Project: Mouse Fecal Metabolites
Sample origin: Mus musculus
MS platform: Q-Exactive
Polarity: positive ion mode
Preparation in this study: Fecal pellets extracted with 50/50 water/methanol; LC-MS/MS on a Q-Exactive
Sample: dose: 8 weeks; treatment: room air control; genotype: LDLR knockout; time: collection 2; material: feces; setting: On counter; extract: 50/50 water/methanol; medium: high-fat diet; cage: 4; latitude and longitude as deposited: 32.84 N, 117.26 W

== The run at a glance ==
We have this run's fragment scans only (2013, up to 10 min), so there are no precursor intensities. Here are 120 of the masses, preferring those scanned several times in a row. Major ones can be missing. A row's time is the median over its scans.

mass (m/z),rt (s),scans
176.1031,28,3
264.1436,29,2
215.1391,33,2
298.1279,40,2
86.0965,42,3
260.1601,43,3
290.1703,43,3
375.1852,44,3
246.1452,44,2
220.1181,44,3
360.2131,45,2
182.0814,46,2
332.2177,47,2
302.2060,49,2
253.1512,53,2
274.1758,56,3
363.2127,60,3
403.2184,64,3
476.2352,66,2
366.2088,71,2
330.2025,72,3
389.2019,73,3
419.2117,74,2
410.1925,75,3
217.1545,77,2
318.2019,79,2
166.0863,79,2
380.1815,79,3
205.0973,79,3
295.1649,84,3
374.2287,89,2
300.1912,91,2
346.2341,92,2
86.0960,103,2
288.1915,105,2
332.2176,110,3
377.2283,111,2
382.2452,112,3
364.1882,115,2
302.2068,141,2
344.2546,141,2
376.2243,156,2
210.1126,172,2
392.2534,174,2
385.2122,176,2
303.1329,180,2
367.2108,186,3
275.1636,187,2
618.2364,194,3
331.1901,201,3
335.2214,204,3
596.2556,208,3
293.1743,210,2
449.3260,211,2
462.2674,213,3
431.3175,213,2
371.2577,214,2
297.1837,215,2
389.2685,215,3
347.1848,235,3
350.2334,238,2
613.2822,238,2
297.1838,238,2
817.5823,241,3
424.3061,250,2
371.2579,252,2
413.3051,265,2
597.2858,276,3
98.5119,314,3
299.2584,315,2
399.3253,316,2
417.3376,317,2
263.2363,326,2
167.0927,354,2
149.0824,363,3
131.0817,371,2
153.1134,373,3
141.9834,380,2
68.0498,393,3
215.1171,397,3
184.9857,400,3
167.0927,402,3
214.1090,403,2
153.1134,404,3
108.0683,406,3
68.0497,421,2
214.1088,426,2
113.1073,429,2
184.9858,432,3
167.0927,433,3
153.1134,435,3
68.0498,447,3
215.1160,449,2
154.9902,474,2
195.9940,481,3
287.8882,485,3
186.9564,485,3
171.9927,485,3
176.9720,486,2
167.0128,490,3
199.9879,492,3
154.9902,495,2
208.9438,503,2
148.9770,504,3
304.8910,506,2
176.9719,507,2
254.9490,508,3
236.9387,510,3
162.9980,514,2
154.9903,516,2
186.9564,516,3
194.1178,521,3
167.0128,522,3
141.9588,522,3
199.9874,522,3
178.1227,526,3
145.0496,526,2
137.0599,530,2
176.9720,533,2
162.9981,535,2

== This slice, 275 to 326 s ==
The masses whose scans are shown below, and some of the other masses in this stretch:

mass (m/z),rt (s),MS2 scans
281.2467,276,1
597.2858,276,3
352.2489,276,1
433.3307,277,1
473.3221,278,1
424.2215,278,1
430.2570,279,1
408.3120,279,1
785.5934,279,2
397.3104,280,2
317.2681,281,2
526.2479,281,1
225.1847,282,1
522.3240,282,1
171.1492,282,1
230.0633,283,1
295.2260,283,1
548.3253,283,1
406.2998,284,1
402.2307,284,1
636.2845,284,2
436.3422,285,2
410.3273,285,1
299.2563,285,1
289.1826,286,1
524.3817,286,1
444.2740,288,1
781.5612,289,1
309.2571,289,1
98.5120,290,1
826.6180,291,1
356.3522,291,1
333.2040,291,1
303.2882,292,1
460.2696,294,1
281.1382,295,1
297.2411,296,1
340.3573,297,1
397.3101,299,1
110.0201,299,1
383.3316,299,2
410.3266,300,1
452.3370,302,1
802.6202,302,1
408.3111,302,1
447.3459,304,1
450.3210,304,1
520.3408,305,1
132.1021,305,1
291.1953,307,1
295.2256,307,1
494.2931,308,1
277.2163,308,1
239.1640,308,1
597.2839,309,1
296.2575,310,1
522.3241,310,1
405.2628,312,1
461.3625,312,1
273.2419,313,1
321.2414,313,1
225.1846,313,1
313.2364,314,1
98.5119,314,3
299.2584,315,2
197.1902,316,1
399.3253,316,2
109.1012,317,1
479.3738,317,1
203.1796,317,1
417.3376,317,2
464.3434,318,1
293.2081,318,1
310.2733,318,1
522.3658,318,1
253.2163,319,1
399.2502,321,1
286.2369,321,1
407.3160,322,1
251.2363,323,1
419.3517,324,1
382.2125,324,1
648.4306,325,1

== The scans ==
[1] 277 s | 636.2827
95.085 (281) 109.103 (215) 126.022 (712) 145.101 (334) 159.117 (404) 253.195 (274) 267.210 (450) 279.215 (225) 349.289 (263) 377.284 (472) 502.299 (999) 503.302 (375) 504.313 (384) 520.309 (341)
Ranked ion formulas (unconfirmed): C32H46NO10S+, score 0.13. Small ions: 159.117 C12H15+, 145.101 C11H13+, 95.085 C7H11+.

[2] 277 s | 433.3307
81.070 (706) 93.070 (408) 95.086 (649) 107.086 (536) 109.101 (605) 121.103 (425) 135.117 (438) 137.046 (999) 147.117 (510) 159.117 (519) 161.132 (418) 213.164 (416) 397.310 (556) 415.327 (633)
The ion is C27H45O4+. Estimated probability 1.00.
Possible structures for C27H46O5 [M+H-H2O]+ (probability):
- 1beta,3alpha,7alpha-trihydroxy-5beta-cholestan-26-oic acid, CC(CCCC(C)C1CCC2C3C(O)CC4CC(O)CC(O)C4(C)C3CCC12C)C(=O)O 0.10
- something else 0.90
Peak formulas, by exact mass:
- 81.070 C6H9+
- 93.070 C7H9+
- 95.086 C7H11+
- 107.086 C8H11+
- 109.101 C8H13+
- 135.117 C10H15+
- 147.117 C11H15+
- 159.117 C12H15+
- 161.132 C12H17+
- 213.164 C16H21+
- 397.310 C27H41O2+ loss of 2 H2O

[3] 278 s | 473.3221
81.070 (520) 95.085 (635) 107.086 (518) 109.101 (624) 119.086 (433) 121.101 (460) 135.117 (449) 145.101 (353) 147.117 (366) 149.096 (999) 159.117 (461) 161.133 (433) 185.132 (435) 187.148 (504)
C29H45O5+; most likely C29H44O5 as [M+H]+. No structure assigned. Estimated probability 0.86.
Peak formulas, by exact mass:
- 81.070 C6H9+
- 95.085 C7H11+
- 107.086 C8H11+
- 109.101 C8H13+
- 119.086 C9H11+
- 121.101 C9H13+
- 135.117 C10H15+
- 145.101 C11H13+
- 147.117 C11H15+
- 149.096 C10H13O+
- 159.117 C12H15+
- 161.133 C12H17+
- 185.132 C14H17+
- 187.148 C14H19+

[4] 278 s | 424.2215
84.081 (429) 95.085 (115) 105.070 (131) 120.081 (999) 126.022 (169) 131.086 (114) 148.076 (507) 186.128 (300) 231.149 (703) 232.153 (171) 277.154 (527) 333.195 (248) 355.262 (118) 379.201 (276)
C24H30N3O4+; most likely C24H29N3O4 as [M+H]+. No structure assigned. Estimated probability 0.74.
Peak formulas, by exact mass:
- 84.081 C5H10N+
- 95.085 C7H11+
- 105.070 C8H9+
- 120.081 C8H10N+
- 131.086 C10H11+
- 148.076 C9H10NO+
- 186.128 C13H16N+
- 231.149 C14H19N2O+
- 277.154 C15H21N2O3+
- 333.195 C22H25N2O+ loss of C2H5NO3
- 379.201 C23H27N2O3+ loss of CH3NO

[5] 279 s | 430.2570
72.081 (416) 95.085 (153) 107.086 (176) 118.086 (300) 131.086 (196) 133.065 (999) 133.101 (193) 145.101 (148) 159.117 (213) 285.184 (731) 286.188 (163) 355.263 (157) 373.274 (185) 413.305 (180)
C25H36NO5+; most likely C25H35NO5 as [M+H]+. No structure assigned. Estimated probability 0.82.
Peak formulas, by exact mass:
- 72.081 C4H10N+
- 95.085 C7H11+
- 107.086 C8H11+
- 118.086 C5H12NO2+
- 131.086 C10H11+
- 133.065 C9H9O+
- 133.101 C10H13+
- 145.101 C11H13+
- 159.117 C12H15+
- 285.184 C19H25O2+
- 355.263 C24H35O2+ loss of CHNO3

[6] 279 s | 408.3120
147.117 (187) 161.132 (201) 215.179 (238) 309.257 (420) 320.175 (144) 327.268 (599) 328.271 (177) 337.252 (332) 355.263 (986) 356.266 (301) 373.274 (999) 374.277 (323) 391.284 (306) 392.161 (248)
[M+NH4]+ of C24H38O4; best candidate, uncertain: 12-Ketolithocholic acid, CC(CCC(=O)O)C1CCC2C3CCC4CC(O)CCC4(C)C3CC(=O)C12C. Estimated probability 0.56.
Possible structures for C24H38O4 [M+NH4]+ (probability):
- 12-Ketolithocholic acid, CC(CCC(=O)O)C1CCC2C3CCC4CC(O)CCC4(C)C3CC(=O)C12C 0.56
- 7beta-Hydroxy-12-oxo-5beta-cholan-24-oic Acid, CC(CCC(=O)O)C1CCC2C3C(O)CC4CCCCC4(C)C3CC(=O)C12C 0.07
- 3a,7k-chenodeoxy-cholic-acid, CC(CCC(=O)O)C1CCC2C3C(=O)CC4CC(O)CCC4(C)C3CCC12C 0.06
- something else 0.31
Peak formulas, by exact mass:
- 147.117 C11H15+
- 161.132 C12H17+
- 215.179 C16H23+
- 309.257 C23H33+
- 327.268 C23H35O+
- 337.252 C24H33O+
- 355.263 C24H35O2+ loss of 2 H2O + NH3
- 373.274 C24H37O3+ loss of H2O + NH3
- 391.284 C24H39O4+ loss of NH3

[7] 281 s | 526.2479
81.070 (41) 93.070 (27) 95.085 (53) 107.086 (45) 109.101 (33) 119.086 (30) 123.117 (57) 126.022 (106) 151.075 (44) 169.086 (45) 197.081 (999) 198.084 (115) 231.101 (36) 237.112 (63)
Small ions: 123.117 C9H15+, 95.085 C7H11+.

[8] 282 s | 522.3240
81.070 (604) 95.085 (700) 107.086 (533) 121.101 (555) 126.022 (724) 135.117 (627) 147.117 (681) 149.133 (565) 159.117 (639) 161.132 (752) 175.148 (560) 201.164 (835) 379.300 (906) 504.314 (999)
Tentative composition C29H48NO5S+. Estimated probability 0.76.
Peak formulas, by exact mass:
- 81.070 C6H9+
- 95.085 C7H11+
- 107.086 C8H11+
- 121.101 C9H13+
- 126.022 C2H8NO3S+
- 135.117 C10H15+
- 147.117 C11H15+
- 149.133 C11H17+
- 159.117 C12H15+
- 161.132 C12H17+
- 175.148 C13H19+
- 201.164 C15H21+
- 379.300 C27H39O+
- 504.314 C29H46NO4S+ loss of H2O

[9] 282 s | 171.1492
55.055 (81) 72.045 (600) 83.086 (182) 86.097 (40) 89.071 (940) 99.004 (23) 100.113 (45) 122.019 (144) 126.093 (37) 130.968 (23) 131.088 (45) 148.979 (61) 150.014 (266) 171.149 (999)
[M+H]+ of C9H18N2O; best candidate, uncertain: 3-Cyclohexyl-1,1-dimethylurea, CN(C)C(=O)NC1CCCCC1. Estimated probability 0.62.
Possible structures for C9H18N2O [M+H]+ (probability):
- 3-Cyclohexyl-1,1-dimethylurea, CN(C)C(=O)NC1CCCCC1 0.62
- something else 0.38
Peak formulas, by exact mass:
- 55.055 C4H7+
- 72.045 C3H6NO+ loss of C6H13N
- 83.086 C6H11+ loss of C3H8N2O
- 86.097 C5H12N+ loss of C4H7NO
- 89.071 C3H9N2O+ loss of C6H10
- 171.149 precursor

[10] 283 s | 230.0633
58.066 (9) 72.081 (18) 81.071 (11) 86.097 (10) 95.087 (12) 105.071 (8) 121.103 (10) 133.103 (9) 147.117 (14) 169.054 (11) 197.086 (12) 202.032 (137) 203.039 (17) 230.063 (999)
C13H12NOS+; most likely C13H11NOS as [M+H]+. No structure assigned. Estimated probability 0.76.
Possible structures for C13H11NOS [M+H]+ (probability):
- CCN1C(=O)c2cccc3c(S)ccc1c23 (in silico) 0.19
- something else 0.81
Peak formulas, by exact mass:
- 105.071 C8H9+
- 202.032 C11H8NOS+ loss of C2H4
- 203.039 C11H9NOS+•
- 230.063 precursor

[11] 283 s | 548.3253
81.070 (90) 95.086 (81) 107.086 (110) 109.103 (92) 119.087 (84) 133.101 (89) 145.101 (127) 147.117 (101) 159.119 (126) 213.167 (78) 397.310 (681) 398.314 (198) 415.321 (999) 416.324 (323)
C27H50NO8S+; most likely C27H46O8S as [M+NH4]+. No structure assigned.

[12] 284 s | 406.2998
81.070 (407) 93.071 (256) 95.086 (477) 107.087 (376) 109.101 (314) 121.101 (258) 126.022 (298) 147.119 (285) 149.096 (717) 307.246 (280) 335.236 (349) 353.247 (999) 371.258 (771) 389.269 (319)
Small ions: 121.101 C9H13+, 109.101 C8H13+, 95.086 C7H11+, 93.071 C7H9+, 81.070 C6H9+.

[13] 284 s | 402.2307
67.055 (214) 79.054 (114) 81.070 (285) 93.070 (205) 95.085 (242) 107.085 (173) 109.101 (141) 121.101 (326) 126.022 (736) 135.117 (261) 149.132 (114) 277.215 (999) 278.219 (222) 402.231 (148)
A weak lead: FA 18:3;O amide of taurine, C20H35NO5S, [M+H]+. Estimated probability 0.62.
Peak formulas, by exact mass:
- 67.055 C5H7+
- 79.054 C6H7+
- 81.070 C6H9+
- 93.070 C7H9+
- 95.085 C7H11+
- 107.085 C8H11+
- 109.101 C8H13+
- 121.101 C9H13+
- 126.022 C2H8NO3S+
- 135.117 C10H15+
- 149.132 C11H17+
- 277.215 C18H29O2+
- 402.231 precursor

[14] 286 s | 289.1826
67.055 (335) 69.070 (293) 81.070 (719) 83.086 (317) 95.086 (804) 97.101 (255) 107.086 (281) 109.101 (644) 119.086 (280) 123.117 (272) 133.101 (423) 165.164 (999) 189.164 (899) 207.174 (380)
Ranked ion formulas (unconfirmed): C15H29O3S+, score 0.63. Assuming C15H29O3S+: assigned product ions: 207.174 C14H23O+, 189.164 C14H21+, 165.164 C12H21+, 133.101 C10H13+, 123.117 C9H15+, 119.086 C9H11+, 109.101 C8H13+, 107.086 C8H11+, 97.101 C7H13+, 95.086 C7H11+, 83.086 C6H11+, 81.070 C6H9+, 69.070 C5H9+, 67.055 C5H7+.

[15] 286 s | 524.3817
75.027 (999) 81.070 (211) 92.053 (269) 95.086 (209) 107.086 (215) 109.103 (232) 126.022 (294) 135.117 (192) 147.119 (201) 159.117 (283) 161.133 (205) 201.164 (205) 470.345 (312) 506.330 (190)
Small ions: 161.133 C12H17+, 159.117 C12H15+, 135.117 C10H15+, 107.086 C8H11+, 95.086 C7H11+, 81.070 C6H9+.

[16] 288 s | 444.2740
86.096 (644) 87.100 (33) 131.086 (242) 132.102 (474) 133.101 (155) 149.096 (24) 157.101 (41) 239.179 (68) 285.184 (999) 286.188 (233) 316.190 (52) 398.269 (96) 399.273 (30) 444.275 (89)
C26H38NO5+; most likely C26H37NO5 as [M+H]+. No structure assigned. Estimated probability 0.87.
Possible structures for C26H37NO5 [M+H]+ (probability):
- CCC(C)C(NC(=O)C(C)c1ccc2c(c1)CCC1C(C)(C(=O)O)CCCC21C)C(=O)O (in silico) 0.10
- something else 0.90
Peak formulas, by exact mass:
- 86.096 C5H12N+
- 131.086 C10H11+
- 132.102 C6H14NO2+
- 133.101 C10H13+
- 157.101 C12H13+
- 239.179 C18H23+
- 285.184 C19H25O2+
- 316.190 C19H26NO3+
- 398.269 C25H36NO3+ loss of CH2O2
- 444.275 precursor

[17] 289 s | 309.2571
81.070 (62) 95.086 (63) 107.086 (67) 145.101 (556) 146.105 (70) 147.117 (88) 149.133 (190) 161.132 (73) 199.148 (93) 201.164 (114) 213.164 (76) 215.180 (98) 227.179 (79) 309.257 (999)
Tentative composition C23H33+. May be an in-source fragment. Estimated probability 0.90.
Peak formulas, by exact mass:
- 81.070 C6H9+
- 95.086 C7H11+
- 107.086 C8H11+
- 145.101 C11H13+
- 147.117 C11H15+
- 149.133 C11H17+
- 161.132 C12H17+
- 199.148 C15H19+
- 201.164 C15H21+
- 213.164 C16H21+ loss of C7H12
- 215.180 C16H23+ loss of C7H10
- 227.179 C17H23+ loss of C6H10
- 309.257 precursor

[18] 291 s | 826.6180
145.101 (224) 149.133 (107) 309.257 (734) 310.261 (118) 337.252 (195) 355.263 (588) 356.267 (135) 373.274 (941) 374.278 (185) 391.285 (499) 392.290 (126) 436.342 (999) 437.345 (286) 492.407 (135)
Tentative composition C50H84NO8+. Another ion of the same compound would help confirm this. Estimated probability 0.58.
Peak formulas, by exact mass:
- 145.101 C11H13+
- 149.133 C11H17+
- 309.257 C23H33+
- 337.252 C24H33O+
- 355.263 C24H35O2+
- 373.274 C24H37O3+
- 391.285 C24H39O4+
- 436.342 C26H46NO4+
- 492.407 C30H54NO4+

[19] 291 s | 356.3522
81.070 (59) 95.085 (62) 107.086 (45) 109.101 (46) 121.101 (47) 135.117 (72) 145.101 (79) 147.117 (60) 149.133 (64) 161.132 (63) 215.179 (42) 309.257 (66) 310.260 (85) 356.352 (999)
Tentative composition C22H46NO2+. Estimated probability 0.52.
Peak formulas, by exact mass:
- 81.070 C6H9+
- 95.085 C7H11+
- 107.086 C8H11+
- 109.101 C8H13+
- 121.101 C9H13+
- 135.117 C10H15+
- 147.117 C11H15+
- 149.133 C11H17+
- 161.132 C12H17+
- 356.352 precursor

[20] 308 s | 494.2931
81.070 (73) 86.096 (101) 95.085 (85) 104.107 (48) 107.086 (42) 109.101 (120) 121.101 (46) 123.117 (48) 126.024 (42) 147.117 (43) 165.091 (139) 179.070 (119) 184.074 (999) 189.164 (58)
Small ions: 109.101 C8H13+, 95.085 C7H11+, 86.096 C5H12N+, 81.070 C6H9+.

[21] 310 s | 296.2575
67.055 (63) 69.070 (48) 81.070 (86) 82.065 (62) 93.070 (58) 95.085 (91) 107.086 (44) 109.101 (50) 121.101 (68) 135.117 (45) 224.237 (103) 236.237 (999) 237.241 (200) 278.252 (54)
Probably Cer 18:1;O2, C18H35NO3, as [M+H-H2O]+. Estimated probability 0.85.
Peak formulas, by exact mass:
- 67.055 C5H7+
- 69.070 C5H9+
- 81.070 C6H9+
- 82.065 C5H8N+
- 93.070 C7H9+
- 95.085 C7H11+
- 107.086 C8H11+
- 109.101 C8H13+
- 121.101 C9H13+
- 135.117 C10H15+
- 224.237 C15H30N+ loss of C3H4O2
- 236.237 C16H30N+ loss of C2H4O2

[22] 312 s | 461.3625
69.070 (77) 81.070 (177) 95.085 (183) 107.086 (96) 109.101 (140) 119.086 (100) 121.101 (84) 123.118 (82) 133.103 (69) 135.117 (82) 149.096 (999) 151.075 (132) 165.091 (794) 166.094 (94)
C29H49O4+; most likely C29H48O4 as [M+H]+. No structure assigned. Estimated probability 0.87.
Possible structures for C29H48O4 [M+H]+ (probability):
- 13'-carboxy-alpha-tocopherol, Cc1c(C)c2c(c(C)c1O)CCC(C)(CCCC(C)CCCC(C)CCCC(C)C(=O)O)O2 0.25
- CC(=CCCC(C)(O)CCc1c(C)c(O)c(C)c(C)c1O)CCC=C(C)CCCC(C)(C)O 0.04
- something else 0.71
Peak formulas, by exact mass:
- 69.070 C5H9+
- 81.070 C6H9+
- 95.085 C7H11+
- 107.086 C8H11+
- 109.101 C8H13+
- 119.086 C9H11+
- 121.101 C9H13+
- 135.117 C10H15+
- 149.096 C10H13O+
- 151.075 C9H11O2+
- 165.091 C10H13O2+

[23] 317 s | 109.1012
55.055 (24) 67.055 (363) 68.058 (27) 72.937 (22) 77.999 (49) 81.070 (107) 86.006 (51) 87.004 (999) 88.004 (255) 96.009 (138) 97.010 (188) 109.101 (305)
The ion is C8H13+. May be an in-source fragment. Some main peaks are unassigned, so the spectrum may be mixed.

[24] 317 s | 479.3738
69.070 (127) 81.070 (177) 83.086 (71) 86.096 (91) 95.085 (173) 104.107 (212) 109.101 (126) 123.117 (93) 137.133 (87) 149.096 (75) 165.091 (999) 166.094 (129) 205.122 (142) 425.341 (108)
[M+H]+ of C29H50O5; a weak lead is Cc1c(C)c2c(c(C)c1O)CCC(C)(CCCC(C)CCCC(C)(O)CCC(O)C(C)(C)O)O2 or something close to it. Estimated probability 0.51. Likely class: Prenol lipids.
Possible structures for C29H50O5 [M+H]+ (probability):
- Cc1c(C)c2c(c(C)c1O)CCC(C)(CCCC(C)CCCC(C)(O)CCC(O)C(C)(C)O)O2 0.11
- CCC(O)C(O)CCC(C)(O)CCCC(C)CCCC1(C)CCc2c(C)c(O)c(C)c(C)c2O1 0.06
- Cc1c(C)c2c(c(C)c1O)CCC(C)(CCCC(CO)CCCC(CO)CCCC(C)CO)O2 0.04
- something else 0.79
Peak formulas, by exact mass:
- 69.070 C5H9+
- 81.070 C6H9+
- 83.086 C6H11+
- 95.085 C7H11+
- 109.101 C8H13+
- 123.117 C9H15+
- 137.133 C10H17+
- 149.096 C10H13O+
- 165.091 C10H13O2+
- 205.122 C13H17O2+
- 425.341 C29H45O2+ loss of 3 H2O

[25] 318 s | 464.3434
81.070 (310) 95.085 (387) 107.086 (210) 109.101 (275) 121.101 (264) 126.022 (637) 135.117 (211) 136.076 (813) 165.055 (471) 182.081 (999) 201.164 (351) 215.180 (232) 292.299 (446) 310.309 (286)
Small ions: 135.117 C10H15+, 121.101 C9H13+, 109.101 C8H13+, 107.086 C8H11+, 95.085 C7H11+, 81.070 C6H9+.

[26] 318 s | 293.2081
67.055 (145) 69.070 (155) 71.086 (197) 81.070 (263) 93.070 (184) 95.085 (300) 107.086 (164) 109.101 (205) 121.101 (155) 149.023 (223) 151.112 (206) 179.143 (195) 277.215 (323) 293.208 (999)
The ion is C16H30NaO3+. Another ion of the same compound would help confirm this. Estimated probability 0.94.
Peak formulas, by exact mass:
- 67.055 C5H7+
- 69.070 C5H9+
- 71.086 C5H11+
- 81.070 C6H9+
- 93.070 C7H9+
- 95.085 C7H11+
- 107.086 C8H11+
- 109.101 C8H13+
- 121.101 C9H13+
- 151.112 C10H15O+
- 179.143 C12H19O+
- 293.208 precursor

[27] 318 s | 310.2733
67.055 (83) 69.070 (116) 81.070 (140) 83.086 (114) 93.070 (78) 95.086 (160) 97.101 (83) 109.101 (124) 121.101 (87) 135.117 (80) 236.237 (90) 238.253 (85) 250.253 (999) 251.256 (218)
A weak lead: Cer 19:1;O2, C19H37NO3, [M+H-H2O]+. Estimated probability 0.70.
Peak formulas, by exact mass:
- 67.055 C5H7+
- 69.070 C5H9+
- 81.070 C6H9+
- 83.086 C6H11+
- 93.070 C7H9+
- 95.086 C7H11+
- 97.101 C7H13+
- 109.101 C8H13+
- 121.101 C9H13+
- 135.117 C10H15+
- 236.237 C16H30N+ loss of C3H6O2
- 238.253 C16H32N+ loss of C3H4O2
- 250.253 C17H32N+ loss of C2H4O2

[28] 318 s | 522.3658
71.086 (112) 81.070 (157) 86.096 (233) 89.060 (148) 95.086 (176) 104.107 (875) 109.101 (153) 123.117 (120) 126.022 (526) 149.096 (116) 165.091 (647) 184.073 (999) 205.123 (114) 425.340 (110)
Small ions: 123.117 C9H15+, 109.101 C8H13+, 104.107 C5H14NO+, 95.086 C7H11+, 89.060 C4H9O2+, 86.096 C5H12N+, 81.070 C6H9+, 71.086 C5H11+. Often a marker: 104.107 (choline); isomers are possible.

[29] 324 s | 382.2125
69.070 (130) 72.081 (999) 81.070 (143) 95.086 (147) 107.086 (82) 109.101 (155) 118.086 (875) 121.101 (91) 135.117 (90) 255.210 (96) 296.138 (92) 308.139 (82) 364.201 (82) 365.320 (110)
Ranked ion formulas (unconfirmed): C22H28N3O3+, score 0.68; C20H33NO4P+, score 0.15. Top candidate: [M+H]+ of C22H27N3O3. Assuming C22H28N3O3+: assigned product ions: 364.201 C22H26N3O2+, 308.139 C18H18N3O2+, 296.138 C17H18N3O2+, 255.210 C19H27+, 135.117 C10H15+, 121.101 C9H13+, 118.086 C5H12NO2+, 109.101 C8H13+, 107.086 C8H11+, 95.086 C7H11+, 81.070 C6H9+, 72.081 C4H10N+, 69.070 C5H9+.

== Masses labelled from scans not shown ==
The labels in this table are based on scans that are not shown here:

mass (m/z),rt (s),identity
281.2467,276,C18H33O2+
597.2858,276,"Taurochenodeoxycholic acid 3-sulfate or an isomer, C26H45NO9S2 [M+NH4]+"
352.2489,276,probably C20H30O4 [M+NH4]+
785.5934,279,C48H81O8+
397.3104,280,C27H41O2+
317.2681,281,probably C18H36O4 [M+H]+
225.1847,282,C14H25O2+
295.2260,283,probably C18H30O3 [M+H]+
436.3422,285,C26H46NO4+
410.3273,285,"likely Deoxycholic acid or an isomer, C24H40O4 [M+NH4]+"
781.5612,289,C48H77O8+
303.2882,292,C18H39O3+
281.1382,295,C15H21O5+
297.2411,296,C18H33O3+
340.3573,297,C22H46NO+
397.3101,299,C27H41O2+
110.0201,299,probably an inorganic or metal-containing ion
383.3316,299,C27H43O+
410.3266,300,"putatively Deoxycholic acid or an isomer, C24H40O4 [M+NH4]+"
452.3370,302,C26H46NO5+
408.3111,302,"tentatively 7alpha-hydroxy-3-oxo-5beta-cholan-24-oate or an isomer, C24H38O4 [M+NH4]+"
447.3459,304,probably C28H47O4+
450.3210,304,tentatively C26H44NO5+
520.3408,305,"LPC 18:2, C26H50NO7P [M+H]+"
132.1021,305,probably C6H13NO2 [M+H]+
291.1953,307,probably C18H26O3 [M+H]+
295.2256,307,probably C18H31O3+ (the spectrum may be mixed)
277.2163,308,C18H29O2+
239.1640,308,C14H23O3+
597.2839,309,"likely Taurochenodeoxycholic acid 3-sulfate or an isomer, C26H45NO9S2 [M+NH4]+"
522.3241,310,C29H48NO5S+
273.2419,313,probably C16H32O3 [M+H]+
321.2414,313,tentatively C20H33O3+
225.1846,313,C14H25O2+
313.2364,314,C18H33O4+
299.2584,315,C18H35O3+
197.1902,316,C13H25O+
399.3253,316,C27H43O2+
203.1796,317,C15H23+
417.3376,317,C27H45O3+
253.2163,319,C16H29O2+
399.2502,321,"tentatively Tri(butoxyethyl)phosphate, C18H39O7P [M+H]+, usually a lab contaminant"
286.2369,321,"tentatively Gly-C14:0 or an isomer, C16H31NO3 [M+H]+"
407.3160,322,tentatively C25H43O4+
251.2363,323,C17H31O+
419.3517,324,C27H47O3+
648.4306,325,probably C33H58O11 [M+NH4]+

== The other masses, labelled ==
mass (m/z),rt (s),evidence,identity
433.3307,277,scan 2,C27H45O4+
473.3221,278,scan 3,probably C29H44O5 [M+H]+
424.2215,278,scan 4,probably C24H29N3O4 [M+H]+
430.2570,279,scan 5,probably C25H35NO5 [M+H]+
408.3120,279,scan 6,"tentatively 12-Ketolithocholic acid, C24H38O4 [M+NH4]+"
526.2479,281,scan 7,no label
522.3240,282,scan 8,tentatively C29H48NO5S+
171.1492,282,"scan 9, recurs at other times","tentatively 3-Cyclohexyl-1,1-dimethylurea, C9H18N2O [M+H]+ (perhaps background, or a peak's tail)"
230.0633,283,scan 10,probably C13H11NOS [M+H]+
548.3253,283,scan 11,probably C27H46O8S [M+NH4]+
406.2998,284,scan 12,no label
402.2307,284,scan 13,"tentatively FA 18:3;O amide of taurine, C20H35NO5S [M+H]+"
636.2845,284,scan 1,no label
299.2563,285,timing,probably [M+H-H2O]+ of the molecule that gives 317.2681 (C18H36O4)
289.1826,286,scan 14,no label
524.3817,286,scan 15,no label
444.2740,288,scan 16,probably C26H37NO5 [M+H]+
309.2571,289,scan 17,tentatively C23H33+
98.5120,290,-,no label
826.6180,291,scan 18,tentatively C50H84NO8+
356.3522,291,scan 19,tentatively C22H46NO2+
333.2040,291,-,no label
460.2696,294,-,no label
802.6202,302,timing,probably [2M+NH4]+ of the molecule that gives 410.3266 (putatively Deoxycholic acid or an isomer)
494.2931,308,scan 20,no label
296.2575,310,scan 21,"likely Cer 18:1;O2, C18H35NO3 [M+H-H2O]+"
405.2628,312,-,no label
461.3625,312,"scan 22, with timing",probably [M+H-H2O]+ of the molecule that gives 479.3738 (C29H50O5)
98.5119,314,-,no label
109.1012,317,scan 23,probably C8H13+ (the spectrum may be mixed)
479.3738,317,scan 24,"tentatively Cc1c(C)c2c(c(C)c1O)CCC(C)(CCCC(C)CCCC(C)(O)CCC(O)C(C)(C)O)O2 or an isomer, C29H50O5 [M+H]+"
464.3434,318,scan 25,no label
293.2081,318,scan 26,probably C16H30NaO3+
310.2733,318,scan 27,"tentatively Cer 19:1;O2, C19H37NO3 [M+H-H2O]+"
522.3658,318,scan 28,no label
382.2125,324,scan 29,no label

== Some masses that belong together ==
- At 281 s, 2 masses probably come from one molecule, C18H36O4: 317.2681 [M+H]+ and 299.2563 [M+H-H2O]+.
- At 300 s, 2 masses probably come from one molecule, putatively Deoxycholic acid or an isomer (C24H40O4): 410.3266 [M+NH4]+ and 802.6202 [2M+NH4]+.
- At 317 s, 2 masses probably come from one molecule, tentatively Cc1c(C)c2c(c(C)c1O)CCC(C)(CCCC(C)CCCC(C)(O)CCC(O)C(C)(C)O)O2 or an isomer (C29H50O5): 479.3738 [M+H]+ and 461.3625 [M+H-H2O]+.